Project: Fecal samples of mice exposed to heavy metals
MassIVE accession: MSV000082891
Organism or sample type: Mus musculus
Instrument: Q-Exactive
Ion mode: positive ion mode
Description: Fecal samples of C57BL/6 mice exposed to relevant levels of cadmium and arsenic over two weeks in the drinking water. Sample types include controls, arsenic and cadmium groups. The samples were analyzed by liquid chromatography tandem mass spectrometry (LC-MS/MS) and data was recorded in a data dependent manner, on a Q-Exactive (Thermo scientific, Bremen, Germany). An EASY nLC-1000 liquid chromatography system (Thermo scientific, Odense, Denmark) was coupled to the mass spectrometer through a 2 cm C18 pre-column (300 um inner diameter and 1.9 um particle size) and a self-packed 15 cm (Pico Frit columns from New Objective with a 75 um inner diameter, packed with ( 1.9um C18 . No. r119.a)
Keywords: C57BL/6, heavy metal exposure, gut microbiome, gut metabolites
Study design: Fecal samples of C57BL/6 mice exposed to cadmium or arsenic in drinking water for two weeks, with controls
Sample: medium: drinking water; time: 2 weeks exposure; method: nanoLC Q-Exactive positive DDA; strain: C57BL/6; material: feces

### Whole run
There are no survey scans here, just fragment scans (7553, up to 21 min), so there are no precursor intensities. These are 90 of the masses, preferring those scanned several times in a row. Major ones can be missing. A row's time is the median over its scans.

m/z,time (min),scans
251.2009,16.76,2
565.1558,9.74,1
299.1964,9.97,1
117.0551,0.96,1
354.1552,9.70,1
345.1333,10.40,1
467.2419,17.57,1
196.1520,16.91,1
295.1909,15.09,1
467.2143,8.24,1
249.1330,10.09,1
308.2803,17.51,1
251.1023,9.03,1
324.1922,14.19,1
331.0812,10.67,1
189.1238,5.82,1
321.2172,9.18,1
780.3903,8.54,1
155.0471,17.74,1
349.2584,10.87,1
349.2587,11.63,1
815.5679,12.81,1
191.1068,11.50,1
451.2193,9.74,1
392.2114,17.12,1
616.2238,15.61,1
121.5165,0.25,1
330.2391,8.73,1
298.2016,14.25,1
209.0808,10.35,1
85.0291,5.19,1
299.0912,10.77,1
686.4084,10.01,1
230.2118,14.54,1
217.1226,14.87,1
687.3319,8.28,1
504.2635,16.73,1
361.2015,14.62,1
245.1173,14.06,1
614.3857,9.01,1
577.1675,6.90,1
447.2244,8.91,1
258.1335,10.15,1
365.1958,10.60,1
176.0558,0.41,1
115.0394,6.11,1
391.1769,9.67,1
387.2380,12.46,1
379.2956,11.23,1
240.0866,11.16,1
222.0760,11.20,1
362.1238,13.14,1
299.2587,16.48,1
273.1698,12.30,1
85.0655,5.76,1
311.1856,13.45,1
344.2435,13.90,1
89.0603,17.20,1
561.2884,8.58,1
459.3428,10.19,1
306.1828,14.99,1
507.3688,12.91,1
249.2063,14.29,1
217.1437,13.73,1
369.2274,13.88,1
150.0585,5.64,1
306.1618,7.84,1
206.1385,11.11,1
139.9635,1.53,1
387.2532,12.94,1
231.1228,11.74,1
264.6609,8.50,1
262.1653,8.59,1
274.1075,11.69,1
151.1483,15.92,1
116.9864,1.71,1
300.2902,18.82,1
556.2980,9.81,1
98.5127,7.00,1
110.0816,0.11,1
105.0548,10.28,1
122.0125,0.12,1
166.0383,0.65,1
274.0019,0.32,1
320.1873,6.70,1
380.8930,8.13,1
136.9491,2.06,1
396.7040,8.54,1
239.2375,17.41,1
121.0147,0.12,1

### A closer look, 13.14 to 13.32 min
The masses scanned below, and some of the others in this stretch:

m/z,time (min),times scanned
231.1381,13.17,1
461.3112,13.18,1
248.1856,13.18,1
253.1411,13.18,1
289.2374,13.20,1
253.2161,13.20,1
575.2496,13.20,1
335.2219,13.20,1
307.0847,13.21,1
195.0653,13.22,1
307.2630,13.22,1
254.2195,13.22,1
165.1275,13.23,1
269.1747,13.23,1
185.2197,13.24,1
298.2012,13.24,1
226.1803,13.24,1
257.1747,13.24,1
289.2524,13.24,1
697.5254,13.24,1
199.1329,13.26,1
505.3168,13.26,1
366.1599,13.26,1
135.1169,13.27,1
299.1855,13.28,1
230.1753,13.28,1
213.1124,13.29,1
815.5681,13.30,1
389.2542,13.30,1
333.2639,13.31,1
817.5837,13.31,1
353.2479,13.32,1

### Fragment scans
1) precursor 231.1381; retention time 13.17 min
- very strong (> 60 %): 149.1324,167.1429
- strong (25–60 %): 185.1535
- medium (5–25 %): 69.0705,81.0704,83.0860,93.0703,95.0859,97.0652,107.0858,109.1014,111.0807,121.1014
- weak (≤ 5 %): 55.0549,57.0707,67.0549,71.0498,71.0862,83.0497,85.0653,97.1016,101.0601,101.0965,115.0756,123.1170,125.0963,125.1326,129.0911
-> Composition C15H19O2+; not identified further.

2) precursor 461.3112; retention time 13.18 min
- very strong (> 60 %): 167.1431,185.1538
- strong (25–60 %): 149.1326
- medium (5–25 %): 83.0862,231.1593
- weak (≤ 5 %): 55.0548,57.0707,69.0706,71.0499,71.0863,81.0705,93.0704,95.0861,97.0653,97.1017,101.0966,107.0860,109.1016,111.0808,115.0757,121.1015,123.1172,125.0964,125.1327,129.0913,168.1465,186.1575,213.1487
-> Best ion formula, uncertain: C24H45O8+. Estimated probability 0.81.
Fragment ions:
  83.0862 C6H11+
  97.0653 C6H9O+
  111.0808 C7H11O+
  149.1326 C11H17+
  167.1431 C11H19O+
  185.1538 C11H21O2+
  231.1593 C12H23O4+

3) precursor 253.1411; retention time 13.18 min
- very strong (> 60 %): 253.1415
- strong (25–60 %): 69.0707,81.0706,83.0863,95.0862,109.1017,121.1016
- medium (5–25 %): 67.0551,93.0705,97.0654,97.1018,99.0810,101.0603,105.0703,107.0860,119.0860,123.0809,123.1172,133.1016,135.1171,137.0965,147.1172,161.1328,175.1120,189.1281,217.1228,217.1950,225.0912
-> C12H22NaO4+; most likely C12H22O4 as [M+Na]+. No structure assigned. Estimated probability 0.74.
Fragment ions:
  67.0551 C5H7+ (C7H15NaO4 lost)
  69.0707 C5H9+ (C7H13NaO4 lost)
  81.0706 C6H9+ (C6H13NaO4 lost)
  83.0863 C6H11+ (C6H11NaO4 lost)
  93.0705 C7H9+
  95.0862 C7H11+ (C5H11NaO4 lost)
  97.0654 C6H9O+ (C6H13NaO3 lost)
  97.1018 C7H13+ (C5H9NaO4 lost)
  99.0810 C6H11O+ (C6H11NaO3 lost)
  101.0603 C5H9O2+ (C7H13NaO2 lost)
  105.0703 C8H9+
  107.0860 C8H11+
  109.1017 C8H13+ (C4H9NaO4 lost)
  119.0860 C9H11+
  121.1016 C9H13+
  123.0809 C8H11O+
  123.1172 C9H15+ (C3H7NaO4 lost)
  133.1016 C10H13+
  135.1171 C10H15+
  137.0965 C9H13O+
  147.1172 C11H15+
  161.1328 C12H17+
  175.1120 C12H15O+
  253.1415 C12H22NaO4+ precursor

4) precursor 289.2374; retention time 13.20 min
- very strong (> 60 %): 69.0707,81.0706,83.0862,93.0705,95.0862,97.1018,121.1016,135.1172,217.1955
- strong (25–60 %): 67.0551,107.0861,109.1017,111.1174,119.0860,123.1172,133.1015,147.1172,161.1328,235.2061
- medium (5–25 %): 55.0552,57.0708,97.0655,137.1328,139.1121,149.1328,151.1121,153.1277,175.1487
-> C16H33O4+; most likely C16H32O4 as [M+H]+. No structure assigned. Estimated probability 1.00. Likely class: Fatty Acyls.
Structure candidates for C16H32O4 [M+H]+, most likely first:
  13% 10,16-dihydroxyhexadecanoic acid, O=C(O)CCCCCCCCC(O)CCCCCCO
  5% 9,16-dihydroxy-palmitic acid, O=C(O)CCCCCCCC(O)CCCCCCCO
  3% 11,16-dihydroxyhexadecanoic acid, O=C(O)CCCCCCCCCC(O)CCCCCO
  79% none of these
Fragment ions:
  55.0552 C4H7+
  57.0708 C4H9+
  67.0551 C5H7+
  69.0707 C5H9+
  81.0706 C6H9+
  83.0862 C6H11+
  93.0705 C7H9+
  95.0862 C7H11+
  97.0655 C6H9O+
  97.1018 C7H13+ (C9H20O4 lost)
  107.0861 C8H11+
  109.1017 C8H13+
  111.1174 C8H15+ (C8H18O4 lost)
  119.0860 C9H11+
  121.1016 C9H13+
  123.1172 C9H15+
  133.1015 C10H13+
  135.1172 C10H15+
  137.1328 C10H17+
  139.1121 C9H15O+
  147.1172 C11H15+
  149.1328 C11H17+
  151.1121 C10H15O+
  153.1277 C10H17O+
  175.1487 C13H19+
  217.1955 C16H25+
  235.2061 C16H27O+ (3 H2O lost)

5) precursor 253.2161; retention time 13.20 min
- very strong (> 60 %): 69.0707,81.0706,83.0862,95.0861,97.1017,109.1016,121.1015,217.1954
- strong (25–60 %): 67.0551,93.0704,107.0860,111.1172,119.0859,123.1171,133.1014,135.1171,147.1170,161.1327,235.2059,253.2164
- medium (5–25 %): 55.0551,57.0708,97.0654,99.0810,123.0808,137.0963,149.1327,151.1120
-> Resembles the [M+H]+ spectrum of FA 18:2 (m/z 281.2475); the precursor differs by -C2H4. Ion C16H29O2+, neutral C16H28O2. Probably C2H4 fewer (chain two carbons shorter); the site is not known. Treat the relationship as a lead only.
Fragment ions:
  55.0551 C4H7+ (C12H22O2 lost)
  57.0708 C4H9+ (C12H20O2 lost)
  67.0551 C5H7+ (C11H22O2 lost)
  69.0707 C5H9+ (C11H20O2 lost)
  81.0706 C6H9+ (C10H20O2 lost)
  83.0862 C6H11+ (C10H18O2 lost)
  93.0704 C7H9+ (C9H20O2 lost)
  95.0861 C7H11+ (C9H18O2 lost)
  97.0654 C6H9O+ (C10H20O lost)
  97.1017 C7H13+ (C9H16O2 lost)
  99.0810 C6H11O+ (C10H18O lost)
  107.0860 C8H11+ (C8H18O2 lost)
  109.1016 C8H13+ (C8H16O2 lost)
  111.1172 C8H15+ (C8H14O2 lost)
  119.0859 C9H11+
  121.1015 C9H13+ (C7H16O2 lost)
  123.0808 C8H11O+ (C8H18O lost)
  123.1171 C9H15+ (C7H14O2 lost)
  133.1014 C10H13+
  135.1171 C10H15+ (C6H14O2 lost)
  137.0963 C9H13O+ (C7H16O lost)
  149.1327 C11H17+ (C5H12O2 lost)
  151.1120 C10H15O+ (C6H14O lost)
  217.1954 C16H25+ (2 H2O lost)
  235.2059 C16H27O+ (H2O lost)
  253.2164 C16H29O2+ precursor

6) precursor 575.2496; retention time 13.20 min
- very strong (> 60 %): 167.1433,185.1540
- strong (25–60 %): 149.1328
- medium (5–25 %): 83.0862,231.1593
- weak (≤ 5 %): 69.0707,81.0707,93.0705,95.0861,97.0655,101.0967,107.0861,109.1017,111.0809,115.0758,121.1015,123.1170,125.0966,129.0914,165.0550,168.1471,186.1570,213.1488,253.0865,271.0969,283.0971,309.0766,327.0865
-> Ranked ion formulas (unconfirmed): C30H39O11+, score 0.78. If C30H39O11+: assigned ions: 231.1593 C12H23O4+, 185.1540 C11H21O2+, 167.1433 C11H19O+, 149.1328 C11H17+, 111.0809 C7H11O+, 97.0655 C6H9O+, 93.0705 C7H9+, 83.0862 C6H11+, 69.0707 C5H9+.

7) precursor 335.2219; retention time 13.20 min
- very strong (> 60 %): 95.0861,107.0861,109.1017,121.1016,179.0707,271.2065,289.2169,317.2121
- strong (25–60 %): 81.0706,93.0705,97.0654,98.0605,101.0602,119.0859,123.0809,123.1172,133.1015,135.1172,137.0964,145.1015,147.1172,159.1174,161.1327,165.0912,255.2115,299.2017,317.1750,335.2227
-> C20H31O4+; most likely C20H30O4 as [M+H]+. No structure assigned. Estimated probability 0.82.
Structure candidates for C20H30O4 [M+H]+, most likely first:
  8% CC1(C(=O)O)CCCC2(C)C3CCC4CC3(CCC12)CC4C(=O)O
  6% C=CC1(C)CC(O)C2(CCC3C(C)(C(=O)O)CCCC3(C)C2=O)C1
  4% Agathic acid, C=C1CCC2C(C)(C(=O)O)CCCC2(C)C1CCC(C)=CC(=O)O
  4% CC1(O)C(=O)C23CCC4C(C)(C(=O)O)CCCC4(C)C2CCC1C3
  78% none of these
Fragment ions:
  81.0706 C6H9+
  93.0705 C7H9+
  95.0861 C7H11+
  97.0654 C6H9O+
  101.0602 C5H9O2+
  107.0861 C8H11+
  109.1017 C8H13+
  119.0859 C9H11+
  121.1016 C9H13+
  123.0809 C8H11O+
  123.1172 C9H15+
  133.1015 C10H13+
  135.1172 C10H15+
  137.0964 C9H13O+ (C11H18O3 lost)
  145.1015 C11H13+ (C9H18O4 lost)
  147.1172 C11H15+ (C9H16O4 lost)
  159.1174 C12H15+ (C8H16O4 lost)
  161.1327 C12H17+ (C8H14O4 lost)
  165.0912 C10H13O2+ (C10H18O2 lost)
  179.0707 C10H11O3+ (C10H20O lost)
  255.2115 C19H27+ (CH4O4 lost)
  271.2065 C19H27O+ (CH2O2 + H2O lost)
  289.2169 C19H29O2+ (CH2O2 lost)
  299.2017 C20H27O2+ (2 H2O lost)
  317.2121 C20H29O3+ (H2O lost)
  335.2227 C20H31O4+ precursor

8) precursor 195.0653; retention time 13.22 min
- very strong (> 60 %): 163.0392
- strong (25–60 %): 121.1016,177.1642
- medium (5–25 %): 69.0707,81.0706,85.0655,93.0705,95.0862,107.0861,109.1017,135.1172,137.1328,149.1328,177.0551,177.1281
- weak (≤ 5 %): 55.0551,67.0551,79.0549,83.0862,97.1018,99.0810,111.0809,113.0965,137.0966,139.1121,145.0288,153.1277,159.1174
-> C10H11O4+; most likely C10H10O4 as [M+H]+. No structure assigned. Estimated probability 0.96.
Fragment ions:
  81.0706 C6H9+ (C4H2O4 lost)
  93.0705 C7H9+ (C3H2O4 lost)
  95.0862 C7H11+ (C3O4 lost)
  107.0861 C8H11+ (C2O4 lost)
  145.0288 C9H5O2+
  163.0392 C9H7O3+ (CH4O lost)
  177.0551 C10H9O3+ (H2O lost)

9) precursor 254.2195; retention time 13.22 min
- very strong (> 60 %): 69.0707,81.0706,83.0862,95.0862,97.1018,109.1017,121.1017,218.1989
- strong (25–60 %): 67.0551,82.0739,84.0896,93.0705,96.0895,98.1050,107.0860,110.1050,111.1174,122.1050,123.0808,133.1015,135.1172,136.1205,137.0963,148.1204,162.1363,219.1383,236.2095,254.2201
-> Composition C16H29O2+; not identified further. What was isolated is the M+1 isotope of that ion. Estimated probability 0.93.

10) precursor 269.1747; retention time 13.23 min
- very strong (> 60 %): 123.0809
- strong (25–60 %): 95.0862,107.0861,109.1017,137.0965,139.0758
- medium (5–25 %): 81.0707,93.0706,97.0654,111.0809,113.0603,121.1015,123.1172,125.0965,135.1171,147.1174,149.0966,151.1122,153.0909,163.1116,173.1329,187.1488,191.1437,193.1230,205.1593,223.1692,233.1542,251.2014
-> Level 3: related to the [M+H-H2O]+ ion of Dihydroartemisinin, CC1CCC2C(C)C(O)OC3OC4(C)CCC1C32OO4, with +H2 (+2.0157 Da). Ion formula C15H25O4+. The link is tentative.
Fragment ions:
  81.0707 C6H9+ (C9H16O4 lost)
  93.0706 C7H9+ (C8H16O4 lost)
  95.0862 C7H11+ (C8H14O4 lost)
  97.0654 C6H9O+ (C9H16O3 lost)
  107.0861 C8H11+ (C7H14O4 lost)
  109.1017 C8H13+ (C7H12O4 lost)
  111.0809 C7H11O+ (C8H14O3 lost)
  121.1015 C9H13+ (C6H12O4 lost)
  123.0809 C8H11O+ (C7H14O3 lost)
  123.1172 C9H15+ (C6H10O4 lost)
  125.0965 C8H13O+ (C7H12O3 lost)
  135.1171 C10H15+ (C5H10O4 lost)
  137.0965 C9H13O+ (C6H12O3 lost)
  147.1174 C11H15+ (C4H10O4 lost)
  149.0966 C10H13O+ (C5H12O3 lost)
  151.1122 C10H15O+ (C5H10O3 lost)
  153.0909 C9H13O2+ (C6H12O2 lost)
  163.1116 C11H15O+ (C4H10O3 lost)
  173.1329 C13H17+
  187.1488 C14H19+
  191.1437 C13H19O+ (C2H6O3 lost)
  193.1230 C12H17O2+ (C3H8O2 lost)
  205.1593 C14H21O+ (CH2O2 + H2O lost)
  223.1692 C14H23O2+ (CH2O2 lost)
  233.1542 C15H21O2+ (2 H2O lost)

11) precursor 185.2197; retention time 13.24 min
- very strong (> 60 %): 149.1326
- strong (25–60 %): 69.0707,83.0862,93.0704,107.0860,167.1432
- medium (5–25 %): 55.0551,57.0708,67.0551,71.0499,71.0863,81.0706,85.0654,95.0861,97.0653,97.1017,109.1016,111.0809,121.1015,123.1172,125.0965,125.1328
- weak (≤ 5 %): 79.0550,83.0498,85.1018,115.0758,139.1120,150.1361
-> Not annotated.

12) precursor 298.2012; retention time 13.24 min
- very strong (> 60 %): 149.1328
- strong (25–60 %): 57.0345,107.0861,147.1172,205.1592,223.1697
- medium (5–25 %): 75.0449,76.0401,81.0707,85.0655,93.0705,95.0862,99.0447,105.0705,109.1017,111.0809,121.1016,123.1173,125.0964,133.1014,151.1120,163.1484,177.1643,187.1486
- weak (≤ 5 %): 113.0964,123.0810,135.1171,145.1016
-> Composition C16H28NO4+; not identified further. Estimated probability 1.00.
Fragment ions:
  57.0345 C3H5O+
  75.0449 C3H7O2+
  76.0401 C2H6NO2+
  81.0707 C6H9+
  85.0655 C5H9O+
  93.0705 C7H9+
  95.0862 C7H11+
  99.0447 C5H7O2+ (C11H21NO2 lost)
  105.0705 C8H9+ (C8H19NO4 lost)
  107.0861 C8H11+ (C8H17NO4 lost)
  109.1017 C8H13+ (C8H15NO4 lost)
  111.0809 C7H11O+ (C9H17NO3 lost)
  113.0964 C7H13O+ (C9H15NO3 lost)
  121.1016 C9H13+ (C7H15NO4 lost)
  123.0810 C8H11O+ (C8H17NO3 lost)
  123.1173 C9H15+ (C7H13NO4 lost)
  125.0964 C8H13O+ (C8H15NO3 lost)
  133.1014 C10H13+ (C6H15NO4 lost)
  135.1171 C10H15+ (C6H13NO4 lost)
  145.1016 C11H13+
  147.1172 C11H15+ (C5H13NO4 lost)
  149.1328 C11H17+ (C5H11NO4 lost)
  151.1120 C10H15O+ (C6H13NO3 lost)
  163.1484 C12H19+ (C4H9NO4 lost)
  177.1643 C13H21+ (C3H7NO4 lost)
  187.1486 C14H19+
  205.1592 C14H21O+ (C2H7NO3 lost)
  223.1697 C14H23O2+ (C2H5NO2 lost)

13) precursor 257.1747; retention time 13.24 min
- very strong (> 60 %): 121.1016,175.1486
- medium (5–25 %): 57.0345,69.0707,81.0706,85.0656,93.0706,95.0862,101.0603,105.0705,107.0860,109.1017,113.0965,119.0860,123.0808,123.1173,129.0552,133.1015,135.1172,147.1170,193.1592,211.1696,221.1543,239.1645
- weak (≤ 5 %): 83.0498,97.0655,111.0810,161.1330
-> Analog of Dodecanedioic acid (O=C(O)CCCCCCCCCCC(=O)O); mass difference +26.0157, +C2H2. Ion C14H25O4+, neutral C14H24O4. Suggests C2H2 more (two carbons and a double bond). The link is tentative.
Fragment ions:
  57.0345 C3H5O+
  69.0707 C5H9+ (C9H16O4 lost)
  81.0706 C6H9+ (C8H16O4 lost)
  83.0498 C5H7O+ (C9H18O3 lost)
  85.0656 C5H9O+ (C9H16O3 lost)
  93.0706 C7H9+ (C7H16O4 lost)
  95.0862 C7H11+ (C7H14O4 lost)
  97.0655 C6H9O+ (C8H16O3 lost)
  101.0603 C5H9O2+ (C9H16O2 lost)
  105.0705 C8H9+
  107.0860 C8H11+ (C6H14O4 lost)
  109.1017 C8H13+ (C6H12O4 lost)
  111.0810 C7H11O+ (C7H14O3 lost)
  119.0860 C9H11+
  121.1016 C9H13+ (C5H12O4 lost)
  123.0808 C8H11O+ (C6H14O3 lost)
  123.1173 C9H15+ (C5H10O4 lost)
  133.1015 C10H13+
  135.1172 C10H15+ (C4H10O4 lost)
  147.1170 C11H15+
  161.1330 C12H17+
  175.1486 C13H19+
  193.1592 C13H21O+ (CH2O2 + H2O lost)
  211.1696 C13H23O2+ (CH2O2 lost)
  221.1543 C14H21O2+ (2 H2O lost)
  239.1645 C14H23O3+ (H2O lost)

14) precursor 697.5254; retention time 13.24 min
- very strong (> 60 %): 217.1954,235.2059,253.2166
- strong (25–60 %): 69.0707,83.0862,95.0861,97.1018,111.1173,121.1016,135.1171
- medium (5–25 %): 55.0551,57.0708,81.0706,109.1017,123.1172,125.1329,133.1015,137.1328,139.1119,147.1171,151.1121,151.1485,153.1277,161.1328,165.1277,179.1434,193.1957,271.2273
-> Ranked ion formulas (unconfirmed): C40H73O9+, score 0.83. Top candidate: [M+H]+ of C40H72O9. If C40H73O9+: assigned product ions: 271.2273 C16H31O3+, 253.2166 C16H29O2+, 235.2059 C16H27O+, 217.1954 C16H25+, 193.1957 C14H25+, 179.1434 C12H19O+, 165.1277 C11H17O+, 161.1328 C12H17+, 153.1277 C10H17O+, 151.1485 C11H19+, 151.1121 C10H15O+, 147.1171 C11H15+, 139.1119 C9H15O+, 137.1328 C10H17+, 135.1171 C10H15+, 133.1015 C10H13+, 125.1329 C9H17+, 123.1172 C9H15+, 121.1016 C9H13+, 111.1173 C8H15+, 109.1017 C8H13+, 97.1018 C7H13+, 95.0861 C7H11+, 83.0862 C6H11+, 81.0706 C6H9+, 69.0707 C5H9+, 57.0708 C4H9+, 55.0551 C4H7+.

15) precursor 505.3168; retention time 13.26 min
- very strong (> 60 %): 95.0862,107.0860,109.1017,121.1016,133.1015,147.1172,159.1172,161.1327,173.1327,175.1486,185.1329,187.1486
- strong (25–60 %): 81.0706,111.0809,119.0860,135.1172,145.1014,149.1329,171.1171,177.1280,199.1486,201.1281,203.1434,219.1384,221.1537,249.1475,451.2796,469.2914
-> C29H45O7+; most likely C29H44O7 as [M+H]+. No structure assigned. Estimated probability 0.76.
Fragment ions:
  81.0706 C6H9+
  95.0862 C7H11+
  107.0860 C8H11+
  109.1017 C8H13+
  111.0809 C7H11O+
  119.0860 C9H11+
  121.1016 C9H13+
  133.1015 C10H13+
  135.1172 C10H15+
  145.1014 C11H13+
  147.1172 C11H15+
  149.1329 C11H17+
  159.1172 C12H15+
  161.1327 C12H17+
  171.1171 C13H15+
  173.1327 C13H17+
  175.1486 C13H19+
  177.1280 C12H17O+
  185.1329 C14H17+
  187.1486 C14H19+
  199.1486 C15H19+
  201.1281 C14H17O+
  203.1434 C14H19O+
  219.1384 C14H19O2+
  221.1537 C14H21O2+

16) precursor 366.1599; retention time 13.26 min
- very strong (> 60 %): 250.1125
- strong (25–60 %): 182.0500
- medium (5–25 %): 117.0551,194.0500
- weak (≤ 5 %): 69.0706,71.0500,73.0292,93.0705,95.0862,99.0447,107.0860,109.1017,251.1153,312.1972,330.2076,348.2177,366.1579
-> C16H24N5O3S+; most likely C16H23N5O3S as [M+H]+. No structure assigned. Estimated probability 0.95. Likely class: Purine nucleosides.
Structure candidates for C16H23N5O3S [M+H]+, most likely first:
  19% CSc1nc(NCC=C(C)C)c2ncn(C3CC(O)C(CO)O3)c2n1 (in silico)
  81% none of these
Fragment ions:
  117.0551 C5H9O3+
  182.0500 C6H8N5S+ (C10H16O3 lost)
  194.0500 C7H8N5S+ (C9H16O3 lost)
  250.1125 C11H16N5S+ (C5H8O3 lost)
  366.1579 C16H24N5O3S+ precursor

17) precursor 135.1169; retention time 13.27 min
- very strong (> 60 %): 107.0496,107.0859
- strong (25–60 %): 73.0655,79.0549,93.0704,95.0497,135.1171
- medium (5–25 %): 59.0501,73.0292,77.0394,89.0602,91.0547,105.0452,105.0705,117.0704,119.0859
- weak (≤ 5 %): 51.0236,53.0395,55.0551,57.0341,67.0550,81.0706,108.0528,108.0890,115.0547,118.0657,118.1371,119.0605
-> Composition C10H15+; not identified further.

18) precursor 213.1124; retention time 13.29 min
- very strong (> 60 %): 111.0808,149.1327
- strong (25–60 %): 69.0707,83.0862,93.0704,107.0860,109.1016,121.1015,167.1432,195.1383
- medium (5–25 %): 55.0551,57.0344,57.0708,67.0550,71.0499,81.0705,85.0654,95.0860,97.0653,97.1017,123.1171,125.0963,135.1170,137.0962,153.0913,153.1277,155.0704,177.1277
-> Composition C11H17O4+; not identified further. Estimated probability 0.99.
Fragment ions:
  55.0551 C4H7+ (C7H10O4 lost)
  57.0344 C3H5O+ (C8H12O3 lost)
  57.0708 C4H9+ (C7H8O4 lost)
  67.0550 C5H7+ (C6H10O4 lost)
  69.0707 C5H9+ (C6H8O4 lost)
  71.0499 C4H7O+ (C7H10O3 lost)
  81.0705 C6H9+ (C5H8O4 lost)
  83.0862 C6H11+ (C5H6O4 lost)
  85.0654 C5H9O+ (C6H8O3 lost)
  93.0704 C7H9+ (C4H8O4 lost)
  95.0860 C7H11+ (C4H6O4 lost)
  97.0653 C6H9O+ (C5H8O3 lost)
  97.1017 C7H13+ (C4H4O4 lost)
  107.0860 C8H11+ (C3H6O4 lost)
  109.1016 C8H13+ (C3H4O4 lost)
  111.0808 C7H11O+ (C4H6O3 lost)
  121.1015 C9H13+ (C2H4O4 lost)
  123.1171 C9H15+ (C2H2O4 lost)
  125.0963 C8H13O+ (C3H4O3 lost)
  135.1170 C10H15+ (CH2O4 lost)
  137.0962 C9H13O+ (C2H4O3 lost)
  153.0913 C9H13O2+ (C2H4O2 lost)
  155.0704 C8H11O3+ (C3H6O lost)

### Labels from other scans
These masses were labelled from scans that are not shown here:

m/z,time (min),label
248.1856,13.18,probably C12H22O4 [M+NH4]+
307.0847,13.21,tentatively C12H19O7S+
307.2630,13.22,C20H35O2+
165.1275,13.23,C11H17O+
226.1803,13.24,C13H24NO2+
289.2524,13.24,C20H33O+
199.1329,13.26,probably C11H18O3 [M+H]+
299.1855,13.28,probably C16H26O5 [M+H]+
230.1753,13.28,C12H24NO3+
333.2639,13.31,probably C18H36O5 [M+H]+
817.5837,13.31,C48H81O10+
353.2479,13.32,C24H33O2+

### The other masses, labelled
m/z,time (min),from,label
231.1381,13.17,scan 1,probably C15H19O2+
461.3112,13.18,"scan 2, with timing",probably [2M+H]+ of the molecule that gives 248.1856 (C12H22O4)
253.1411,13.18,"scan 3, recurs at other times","probably C12H22O4 [M+Na]+ (perhaps background, or a peak's tail)"
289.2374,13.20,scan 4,probably C16H32O4 [M+H]+
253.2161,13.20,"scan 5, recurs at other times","probably C16H28O2 [M+H]+ (perhaps background, or a peak's tail)"
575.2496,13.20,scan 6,unassigned
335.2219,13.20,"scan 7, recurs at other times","probably C20H30O4 [M+H]+ (perhaps background, or a peak's tail)"
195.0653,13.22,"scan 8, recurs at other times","probably C10H10O4 [M+H]+ (perhaps background, or a peak's tail)"
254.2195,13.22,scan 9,perhaps an isotope peak of C16H29O2+
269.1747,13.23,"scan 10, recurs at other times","C15H25O4+ (perhaps background, or a peak's tail)"
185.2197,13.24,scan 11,unassigned
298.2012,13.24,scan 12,C16H28NO4+
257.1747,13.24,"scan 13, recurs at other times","C14H25O4+ (perhaps background, or a peak's tail)"
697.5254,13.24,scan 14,unassigned
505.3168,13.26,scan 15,probably C29H44O7 [M+H]+
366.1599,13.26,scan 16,probably C16H23N5O3S [M+H]+
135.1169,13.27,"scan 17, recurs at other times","probably C10H15+ (perhaps background, or a peak's tail)"
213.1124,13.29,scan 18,C11H17O4+
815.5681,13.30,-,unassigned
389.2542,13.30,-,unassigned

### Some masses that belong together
- At 13.18 min, 2 masses probably come from one molecule, C12H22O4: 248.1856 [M+NH4]+ and 461.3112 [2M+H]+.